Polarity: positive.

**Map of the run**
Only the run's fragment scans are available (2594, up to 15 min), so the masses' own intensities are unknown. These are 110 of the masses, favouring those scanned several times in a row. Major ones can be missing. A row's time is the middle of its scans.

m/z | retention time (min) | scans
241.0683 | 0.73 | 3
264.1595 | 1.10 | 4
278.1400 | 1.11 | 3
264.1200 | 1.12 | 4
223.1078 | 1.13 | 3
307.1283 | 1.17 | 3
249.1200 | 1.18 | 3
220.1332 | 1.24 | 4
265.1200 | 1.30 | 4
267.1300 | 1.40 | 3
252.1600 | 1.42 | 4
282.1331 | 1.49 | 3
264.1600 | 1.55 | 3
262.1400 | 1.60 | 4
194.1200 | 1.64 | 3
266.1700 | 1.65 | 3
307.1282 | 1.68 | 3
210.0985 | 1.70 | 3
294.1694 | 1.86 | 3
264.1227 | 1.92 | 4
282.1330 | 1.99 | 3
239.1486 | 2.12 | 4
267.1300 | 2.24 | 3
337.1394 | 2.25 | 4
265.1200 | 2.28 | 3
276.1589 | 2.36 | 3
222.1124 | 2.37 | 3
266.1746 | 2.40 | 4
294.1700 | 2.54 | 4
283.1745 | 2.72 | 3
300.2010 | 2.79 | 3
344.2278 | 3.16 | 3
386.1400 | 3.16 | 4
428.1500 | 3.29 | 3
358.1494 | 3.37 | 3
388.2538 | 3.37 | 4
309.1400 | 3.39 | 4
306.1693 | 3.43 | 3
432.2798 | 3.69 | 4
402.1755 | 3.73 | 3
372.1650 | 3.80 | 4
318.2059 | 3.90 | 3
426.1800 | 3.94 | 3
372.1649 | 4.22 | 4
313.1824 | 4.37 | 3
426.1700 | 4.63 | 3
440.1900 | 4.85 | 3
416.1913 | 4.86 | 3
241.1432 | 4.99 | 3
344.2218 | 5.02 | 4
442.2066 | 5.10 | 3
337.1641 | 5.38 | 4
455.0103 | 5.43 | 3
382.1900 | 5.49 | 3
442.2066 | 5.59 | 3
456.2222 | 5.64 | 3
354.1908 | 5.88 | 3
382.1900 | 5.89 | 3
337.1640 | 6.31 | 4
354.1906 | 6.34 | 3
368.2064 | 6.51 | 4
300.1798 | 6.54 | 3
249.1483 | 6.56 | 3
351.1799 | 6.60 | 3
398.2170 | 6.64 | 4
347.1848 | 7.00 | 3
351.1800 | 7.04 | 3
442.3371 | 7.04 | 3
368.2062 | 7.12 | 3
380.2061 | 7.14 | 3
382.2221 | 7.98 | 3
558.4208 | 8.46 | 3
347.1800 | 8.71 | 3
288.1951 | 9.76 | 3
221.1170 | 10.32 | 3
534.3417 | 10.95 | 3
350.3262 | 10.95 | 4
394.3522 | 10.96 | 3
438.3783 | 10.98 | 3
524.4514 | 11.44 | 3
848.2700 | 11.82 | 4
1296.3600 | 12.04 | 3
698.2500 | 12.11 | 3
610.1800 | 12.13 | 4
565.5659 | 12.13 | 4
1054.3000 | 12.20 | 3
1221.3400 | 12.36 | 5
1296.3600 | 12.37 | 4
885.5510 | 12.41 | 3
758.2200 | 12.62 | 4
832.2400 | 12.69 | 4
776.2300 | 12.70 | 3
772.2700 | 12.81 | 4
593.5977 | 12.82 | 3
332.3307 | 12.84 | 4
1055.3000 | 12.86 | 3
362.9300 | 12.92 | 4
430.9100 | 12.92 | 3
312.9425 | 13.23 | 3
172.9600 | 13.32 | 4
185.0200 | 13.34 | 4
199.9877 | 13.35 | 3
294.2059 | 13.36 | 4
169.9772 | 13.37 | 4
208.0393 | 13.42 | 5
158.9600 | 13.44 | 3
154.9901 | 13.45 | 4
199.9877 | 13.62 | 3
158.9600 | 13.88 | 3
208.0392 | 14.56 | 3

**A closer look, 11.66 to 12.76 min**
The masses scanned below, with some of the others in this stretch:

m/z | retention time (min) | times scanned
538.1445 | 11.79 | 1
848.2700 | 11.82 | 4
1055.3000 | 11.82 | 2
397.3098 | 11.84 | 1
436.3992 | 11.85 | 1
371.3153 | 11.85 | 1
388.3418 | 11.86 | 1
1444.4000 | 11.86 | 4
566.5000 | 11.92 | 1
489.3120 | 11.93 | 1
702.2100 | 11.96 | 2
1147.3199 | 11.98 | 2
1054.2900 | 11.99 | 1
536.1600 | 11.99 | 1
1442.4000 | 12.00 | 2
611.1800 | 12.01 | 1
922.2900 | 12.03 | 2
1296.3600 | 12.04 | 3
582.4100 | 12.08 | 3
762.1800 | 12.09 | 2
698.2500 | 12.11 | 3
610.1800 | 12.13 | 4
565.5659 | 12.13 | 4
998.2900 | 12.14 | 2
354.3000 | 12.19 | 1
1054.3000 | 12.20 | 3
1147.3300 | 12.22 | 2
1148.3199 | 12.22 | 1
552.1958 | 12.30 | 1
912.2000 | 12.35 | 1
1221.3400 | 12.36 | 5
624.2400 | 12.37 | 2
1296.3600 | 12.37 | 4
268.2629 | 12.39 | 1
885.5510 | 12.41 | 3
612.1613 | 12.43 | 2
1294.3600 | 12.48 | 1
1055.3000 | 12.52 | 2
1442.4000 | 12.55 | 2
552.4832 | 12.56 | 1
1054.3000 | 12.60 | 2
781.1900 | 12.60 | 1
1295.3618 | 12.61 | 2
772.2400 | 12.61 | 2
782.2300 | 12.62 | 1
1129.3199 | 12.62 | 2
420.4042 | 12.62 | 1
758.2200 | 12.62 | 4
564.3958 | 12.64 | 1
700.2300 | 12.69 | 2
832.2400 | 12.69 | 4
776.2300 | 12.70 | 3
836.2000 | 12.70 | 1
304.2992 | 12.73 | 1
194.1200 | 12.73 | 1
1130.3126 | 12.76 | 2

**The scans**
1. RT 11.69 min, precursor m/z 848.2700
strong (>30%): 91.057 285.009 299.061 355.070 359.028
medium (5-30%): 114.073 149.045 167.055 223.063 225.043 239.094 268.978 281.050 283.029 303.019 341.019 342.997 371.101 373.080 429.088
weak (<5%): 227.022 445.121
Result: Reads as siloxane background ion.

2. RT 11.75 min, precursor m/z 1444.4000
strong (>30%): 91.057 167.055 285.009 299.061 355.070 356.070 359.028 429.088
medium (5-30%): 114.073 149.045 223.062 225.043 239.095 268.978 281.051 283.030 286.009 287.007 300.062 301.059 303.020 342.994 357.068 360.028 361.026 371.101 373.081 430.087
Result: Reads as siloxane background ion.

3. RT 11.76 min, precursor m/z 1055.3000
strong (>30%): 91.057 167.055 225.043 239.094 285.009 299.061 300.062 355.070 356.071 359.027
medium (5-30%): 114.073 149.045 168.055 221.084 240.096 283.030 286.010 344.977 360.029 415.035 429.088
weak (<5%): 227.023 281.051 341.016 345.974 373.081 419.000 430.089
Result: Reads as siloxane background ion.

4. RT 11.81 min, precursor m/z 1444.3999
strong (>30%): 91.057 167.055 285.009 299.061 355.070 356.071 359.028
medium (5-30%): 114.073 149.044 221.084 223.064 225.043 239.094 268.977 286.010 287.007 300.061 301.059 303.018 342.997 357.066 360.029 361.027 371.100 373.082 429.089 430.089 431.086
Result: Reads as siloxane background ion.

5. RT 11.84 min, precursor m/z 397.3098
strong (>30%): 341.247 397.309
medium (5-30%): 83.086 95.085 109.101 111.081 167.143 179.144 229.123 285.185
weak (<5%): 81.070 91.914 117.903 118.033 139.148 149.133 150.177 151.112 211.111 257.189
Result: Ion formula probably C27H41O2+.
Peak assignments: 81.070 C6H9+; 83.086 C6H11+; 95.085 C7H11+; 109.101 C8H13+; 111.081 C7H11O+; 139.148 C10H19+; 149.133 C11H17+; 151.112 C10H15O+; 167.143 C11H19O+; 179.144 C12H19O+; 211.111 C15H15O+; 229.123 C15H17O2+; 257.189 C18H25O+; 285.185 C19H25O2+; 341.247 C23H33O2+ (C4H8 lost); 397.309 C27H41O2+ (precursor)

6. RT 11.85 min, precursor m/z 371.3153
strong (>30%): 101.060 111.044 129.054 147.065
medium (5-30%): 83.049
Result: C22H42O4, seen as [M+H]+. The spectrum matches Di(2-ethylhexyl) adipate, CCCCC(CC)COC(=O)CCCCC(=O)OCC(CC)CCCC (MSI level 2). Compound class: Lipids and lipid-like molecules > Fatty Acyls.
Peak assignments: 83.049 C5H7O+; 101.060 C5H9O2+; 111.044 C6H7O2+; 129.054 C6H9O3+; 147.065 C6H11O4+

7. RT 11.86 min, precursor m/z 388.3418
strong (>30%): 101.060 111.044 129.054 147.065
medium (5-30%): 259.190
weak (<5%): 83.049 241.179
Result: Elutes with scan 6, and the two masses fit one molecule, C22H42O4, as [M+H]+ there and [M+NH4]+ here. So this ion is probably C22H46NO4+.
Peak assignments: 83.049 C5H7O+; 101.060 C5H9O2+; 111.044 C6H7O2+; 129.054 C6H9O3+; 147.065 C6H11O4+; 259.190 C14H27O4+

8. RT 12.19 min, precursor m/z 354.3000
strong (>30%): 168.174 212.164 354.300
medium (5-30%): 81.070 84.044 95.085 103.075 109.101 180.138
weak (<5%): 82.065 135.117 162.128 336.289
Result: The ion is C21H40NO3+.
Peak assignments: 81.070 C6H9+; 82.065 C5H8N+; 84.044 C4H6NO+; 95.085 C7H11+; 103.075 C5H11O2+; 109.101 C8H13+; 135.117 C10H15+; 162.128 C11H16N+; 168.174 C11H22N+; 180.138 C11H18NO+; 212.164 C12H22NO2+; 336.289 C21H38NO2+ (H2O lost); 354.300 C21H40NO3+ (precursor)

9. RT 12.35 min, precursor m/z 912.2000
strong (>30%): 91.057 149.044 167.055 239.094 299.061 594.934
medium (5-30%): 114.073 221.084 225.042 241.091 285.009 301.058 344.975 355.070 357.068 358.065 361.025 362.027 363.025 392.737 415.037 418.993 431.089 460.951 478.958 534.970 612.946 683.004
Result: Reads as siloxane background ion.

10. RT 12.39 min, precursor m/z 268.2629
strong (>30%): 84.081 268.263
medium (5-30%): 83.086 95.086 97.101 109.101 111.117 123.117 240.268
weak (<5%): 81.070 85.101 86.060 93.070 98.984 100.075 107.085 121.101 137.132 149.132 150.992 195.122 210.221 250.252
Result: The ion is C17H34NO+.
Peak assignments: 81.070 C6H9+; 83.086 C6H11+; 84.081 C5H10N+; 85.101 C6H13+; 86.060 C4H8NO+; 93.070 C7H9+; 95.086 C7H11+; 97.101 C7H13+; 100.075 C5H10NO+; 107.085 C8H11+; 109.101 C8H13+; 111.117 C8H15+; 121.101 C9H13+; 123.117 C9H15+; 137.132 C10H17+; 210.221 C14H28N+ (C3H6O lost); 240.268 C16H34N+ (CO lost); 250.252 C17H32N+ (H2O lost); 268.263 C17H34NO+ (precursor)

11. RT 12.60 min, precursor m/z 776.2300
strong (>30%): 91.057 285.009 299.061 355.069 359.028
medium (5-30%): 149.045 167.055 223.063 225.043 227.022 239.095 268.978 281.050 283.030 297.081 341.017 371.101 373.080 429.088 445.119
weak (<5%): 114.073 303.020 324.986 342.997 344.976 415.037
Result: Reads as siloxane background ion.

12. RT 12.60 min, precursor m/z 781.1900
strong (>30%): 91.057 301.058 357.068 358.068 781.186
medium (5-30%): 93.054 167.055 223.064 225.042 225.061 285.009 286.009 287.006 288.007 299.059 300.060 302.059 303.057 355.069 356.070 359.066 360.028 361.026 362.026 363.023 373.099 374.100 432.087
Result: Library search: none. Formula: undetermined. Fragments with one fitting formula: 93.054 C3H9O3+.

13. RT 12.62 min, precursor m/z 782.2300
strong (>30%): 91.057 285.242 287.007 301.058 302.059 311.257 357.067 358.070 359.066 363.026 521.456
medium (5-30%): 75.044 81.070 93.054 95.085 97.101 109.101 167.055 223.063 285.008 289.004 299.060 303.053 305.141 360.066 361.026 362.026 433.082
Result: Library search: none. Formula: undetermined. Fragments with one fitting formula: 109.101 C8H13+, 97.101 C7H13+, 95.085 C7H11+, 93.054 C3H9O3+, 81.070 C6H9+, 75.044 C3H7O2+.

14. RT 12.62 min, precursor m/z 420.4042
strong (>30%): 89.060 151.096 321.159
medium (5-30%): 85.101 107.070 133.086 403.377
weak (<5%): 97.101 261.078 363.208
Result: [M+NH4]+ of C24H50O4; a weak lead is 2-[2-(2-octadecoxyethoxy)ethoxy]ethanol, CCCCCCCCCCCCCCCCCCOCCOCCOCCO or something close to it. Class: Organooxygen compounds.
Peak assignments: 85.101 C6H13+; 97.101 C7H13+; 107.070 C4H11O3+; 151.096 C6H15O4+; 403.377 C24H51O4+ (NH3 lost)

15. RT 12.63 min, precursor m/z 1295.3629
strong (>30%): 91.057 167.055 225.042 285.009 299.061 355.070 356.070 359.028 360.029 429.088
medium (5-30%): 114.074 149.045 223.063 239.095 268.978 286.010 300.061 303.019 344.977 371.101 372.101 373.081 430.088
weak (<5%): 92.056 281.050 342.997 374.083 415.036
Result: Reads as siloxane background ion.

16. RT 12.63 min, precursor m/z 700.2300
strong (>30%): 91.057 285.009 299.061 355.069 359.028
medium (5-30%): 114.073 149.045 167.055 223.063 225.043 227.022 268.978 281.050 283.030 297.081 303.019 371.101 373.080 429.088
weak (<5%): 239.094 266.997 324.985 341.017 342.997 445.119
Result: Reads as siloxane background ion.

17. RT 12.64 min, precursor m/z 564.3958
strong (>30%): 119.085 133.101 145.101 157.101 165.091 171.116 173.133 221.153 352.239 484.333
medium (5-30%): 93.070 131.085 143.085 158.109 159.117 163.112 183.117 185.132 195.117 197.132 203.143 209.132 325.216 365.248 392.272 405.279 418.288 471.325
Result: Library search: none. Ranked ion formulas (unconfirmed): C36H55NO2P+ 0.10. Fragments with one fitting formula: 173.133 C13H17+, 171.116 C13H15+, 163.112 C11H15O+, 159.117 C12H15+, 157.101 C12H13+, 145.101 C11H13+, 143.085 C11H11+, 133.101 C10H13+, 131.085 C10H11+, 119.085 C9H11+, 93.070 C7H9+.

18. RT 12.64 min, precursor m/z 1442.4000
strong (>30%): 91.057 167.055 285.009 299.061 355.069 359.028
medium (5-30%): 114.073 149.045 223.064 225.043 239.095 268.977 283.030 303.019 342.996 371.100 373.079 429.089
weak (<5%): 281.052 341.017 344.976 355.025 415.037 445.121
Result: Reads as siloxane background ion.

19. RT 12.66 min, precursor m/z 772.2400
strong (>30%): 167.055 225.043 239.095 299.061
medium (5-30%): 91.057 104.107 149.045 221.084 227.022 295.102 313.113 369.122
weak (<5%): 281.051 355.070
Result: Reads as siloxane background ion.

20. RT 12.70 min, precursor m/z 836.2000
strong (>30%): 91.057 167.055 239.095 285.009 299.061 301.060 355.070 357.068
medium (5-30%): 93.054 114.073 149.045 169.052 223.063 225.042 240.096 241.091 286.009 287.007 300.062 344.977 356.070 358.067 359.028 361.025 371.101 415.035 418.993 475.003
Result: Reads as siloxane background ion.

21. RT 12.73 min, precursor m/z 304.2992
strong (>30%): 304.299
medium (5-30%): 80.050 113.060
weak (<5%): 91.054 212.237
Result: Ion formula probably C21H38N+. Class: Pyridines and derivatives.
Peak assignments: 80.050 C5H6N+; 91.054 C7H7+; 212.237 C14H30N+ (C7H8 lost); 304.299 C21H38N+ (precursor)

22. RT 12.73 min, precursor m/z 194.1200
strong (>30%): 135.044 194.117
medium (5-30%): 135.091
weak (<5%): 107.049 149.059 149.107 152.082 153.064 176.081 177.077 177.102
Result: Ion formula probably C11H16NO2+.
Peak assignments: 107.049 C7H7O+ (C4H9NO lost); 135.044 C8H7O2+ (C3H9N lost); 194.117 C11H16NO2+ (precursor)

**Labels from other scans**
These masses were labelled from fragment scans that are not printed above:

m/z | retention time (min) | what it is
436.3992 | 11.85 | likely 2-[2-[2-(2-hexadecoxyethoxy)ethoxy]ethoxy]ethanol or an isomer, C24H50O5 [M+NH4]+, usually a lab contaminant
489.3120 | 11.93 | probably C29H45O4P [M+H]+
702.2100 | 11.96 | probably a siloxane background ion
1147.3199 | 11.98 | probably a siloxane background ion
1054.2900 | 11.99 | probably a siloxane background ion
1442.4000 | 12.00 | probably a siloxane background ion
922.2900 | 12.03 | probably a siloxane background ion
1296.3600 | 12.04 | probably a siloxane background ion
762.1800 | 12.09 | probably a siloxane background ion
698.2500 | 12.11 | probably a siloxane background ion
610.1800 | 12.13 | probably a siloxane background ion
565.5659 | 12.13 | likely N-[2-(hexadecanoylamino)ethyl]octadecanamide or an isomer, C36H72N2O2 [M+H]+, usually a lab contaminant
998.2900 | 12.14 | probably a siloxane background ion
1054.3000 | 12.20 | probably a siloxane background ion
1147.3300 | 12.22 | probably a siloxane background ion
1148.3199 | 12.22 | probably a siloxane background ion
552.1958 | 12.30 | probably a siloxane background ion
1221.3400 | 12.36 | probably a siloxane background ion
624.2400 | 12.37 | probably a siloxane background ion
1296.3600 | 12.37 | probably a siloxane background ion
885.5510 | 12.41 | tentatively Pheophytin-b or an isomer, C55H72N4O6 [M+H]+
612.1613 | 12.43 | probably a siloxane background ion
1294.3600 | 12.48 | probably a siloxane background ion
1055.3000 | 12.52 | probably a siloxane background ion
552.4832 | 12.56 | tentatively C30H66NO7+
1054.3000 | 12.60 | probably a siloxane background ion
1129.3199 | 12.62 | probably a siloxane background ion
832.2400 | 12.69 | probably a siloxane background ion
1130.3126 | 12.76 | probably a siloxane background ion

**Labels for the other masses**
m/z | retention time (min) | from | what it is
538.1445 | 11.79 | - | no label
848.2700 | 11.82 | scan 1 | probably a siloxane background ion
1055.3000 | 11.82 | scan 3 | probably a siloxane background ion
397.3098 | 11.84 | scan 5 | tentatively C27H41O2+
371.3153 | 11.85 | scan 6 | putatively Di(2-ethylhexyl) adipate, C22H42O4 [M+H]+, usually a lab contaminant
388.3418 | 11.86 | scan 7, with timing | probably [M+NH4]+ of the molecule that gives 371.3153 (putatively Di(2-ethylhexyl) adipate), usually a lab contaminant
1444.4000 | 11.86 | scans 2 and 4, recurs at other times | probably a siloxane background ion (perhaps background, or a peak's tail)
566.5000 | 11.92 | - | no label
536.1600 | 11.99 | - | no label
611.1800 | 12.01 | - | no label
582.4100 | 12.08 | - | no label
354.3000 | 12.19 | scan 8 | C21H40NO3+
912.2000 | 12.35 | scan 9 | probably a siloxane background ion
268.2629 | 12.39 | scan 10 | C17H34NO+
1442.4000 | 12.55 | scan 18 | probably a siloxane background ion
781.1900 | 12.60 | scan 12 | no label
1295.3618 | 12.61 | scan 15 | probably a siloxane background ion
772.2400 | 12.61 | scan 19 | probably a siloxane background ion
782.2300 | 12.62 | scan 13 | no label
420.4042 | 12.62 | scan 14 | tentatively 2-[2-(2-octadecoxyethoxy)ethoxy]ethanol or an isomer, C24H50O4 [M+NH4]+, usually a lab contaminant
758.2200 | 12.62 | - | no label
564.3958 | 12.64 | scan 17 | no label
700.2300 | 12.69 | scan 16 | probably a siloxane background ion
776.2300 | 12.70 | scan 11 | probably a siloxane background ion
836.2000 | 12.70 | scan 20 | probably a siloxane background ion
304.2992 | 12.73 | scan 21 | tentatively C21H38N+
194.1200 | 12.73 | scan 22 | tentatively C11H16NO2+

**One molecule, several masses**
- At 11.85 min, 2 masses probably come from one molecule, putatively Di(2-ethylhexyl) adipate (C22H42O4), usually a lab contaminant: 371.3153 [M+H]+ and 388.3418 [M+NH4]+.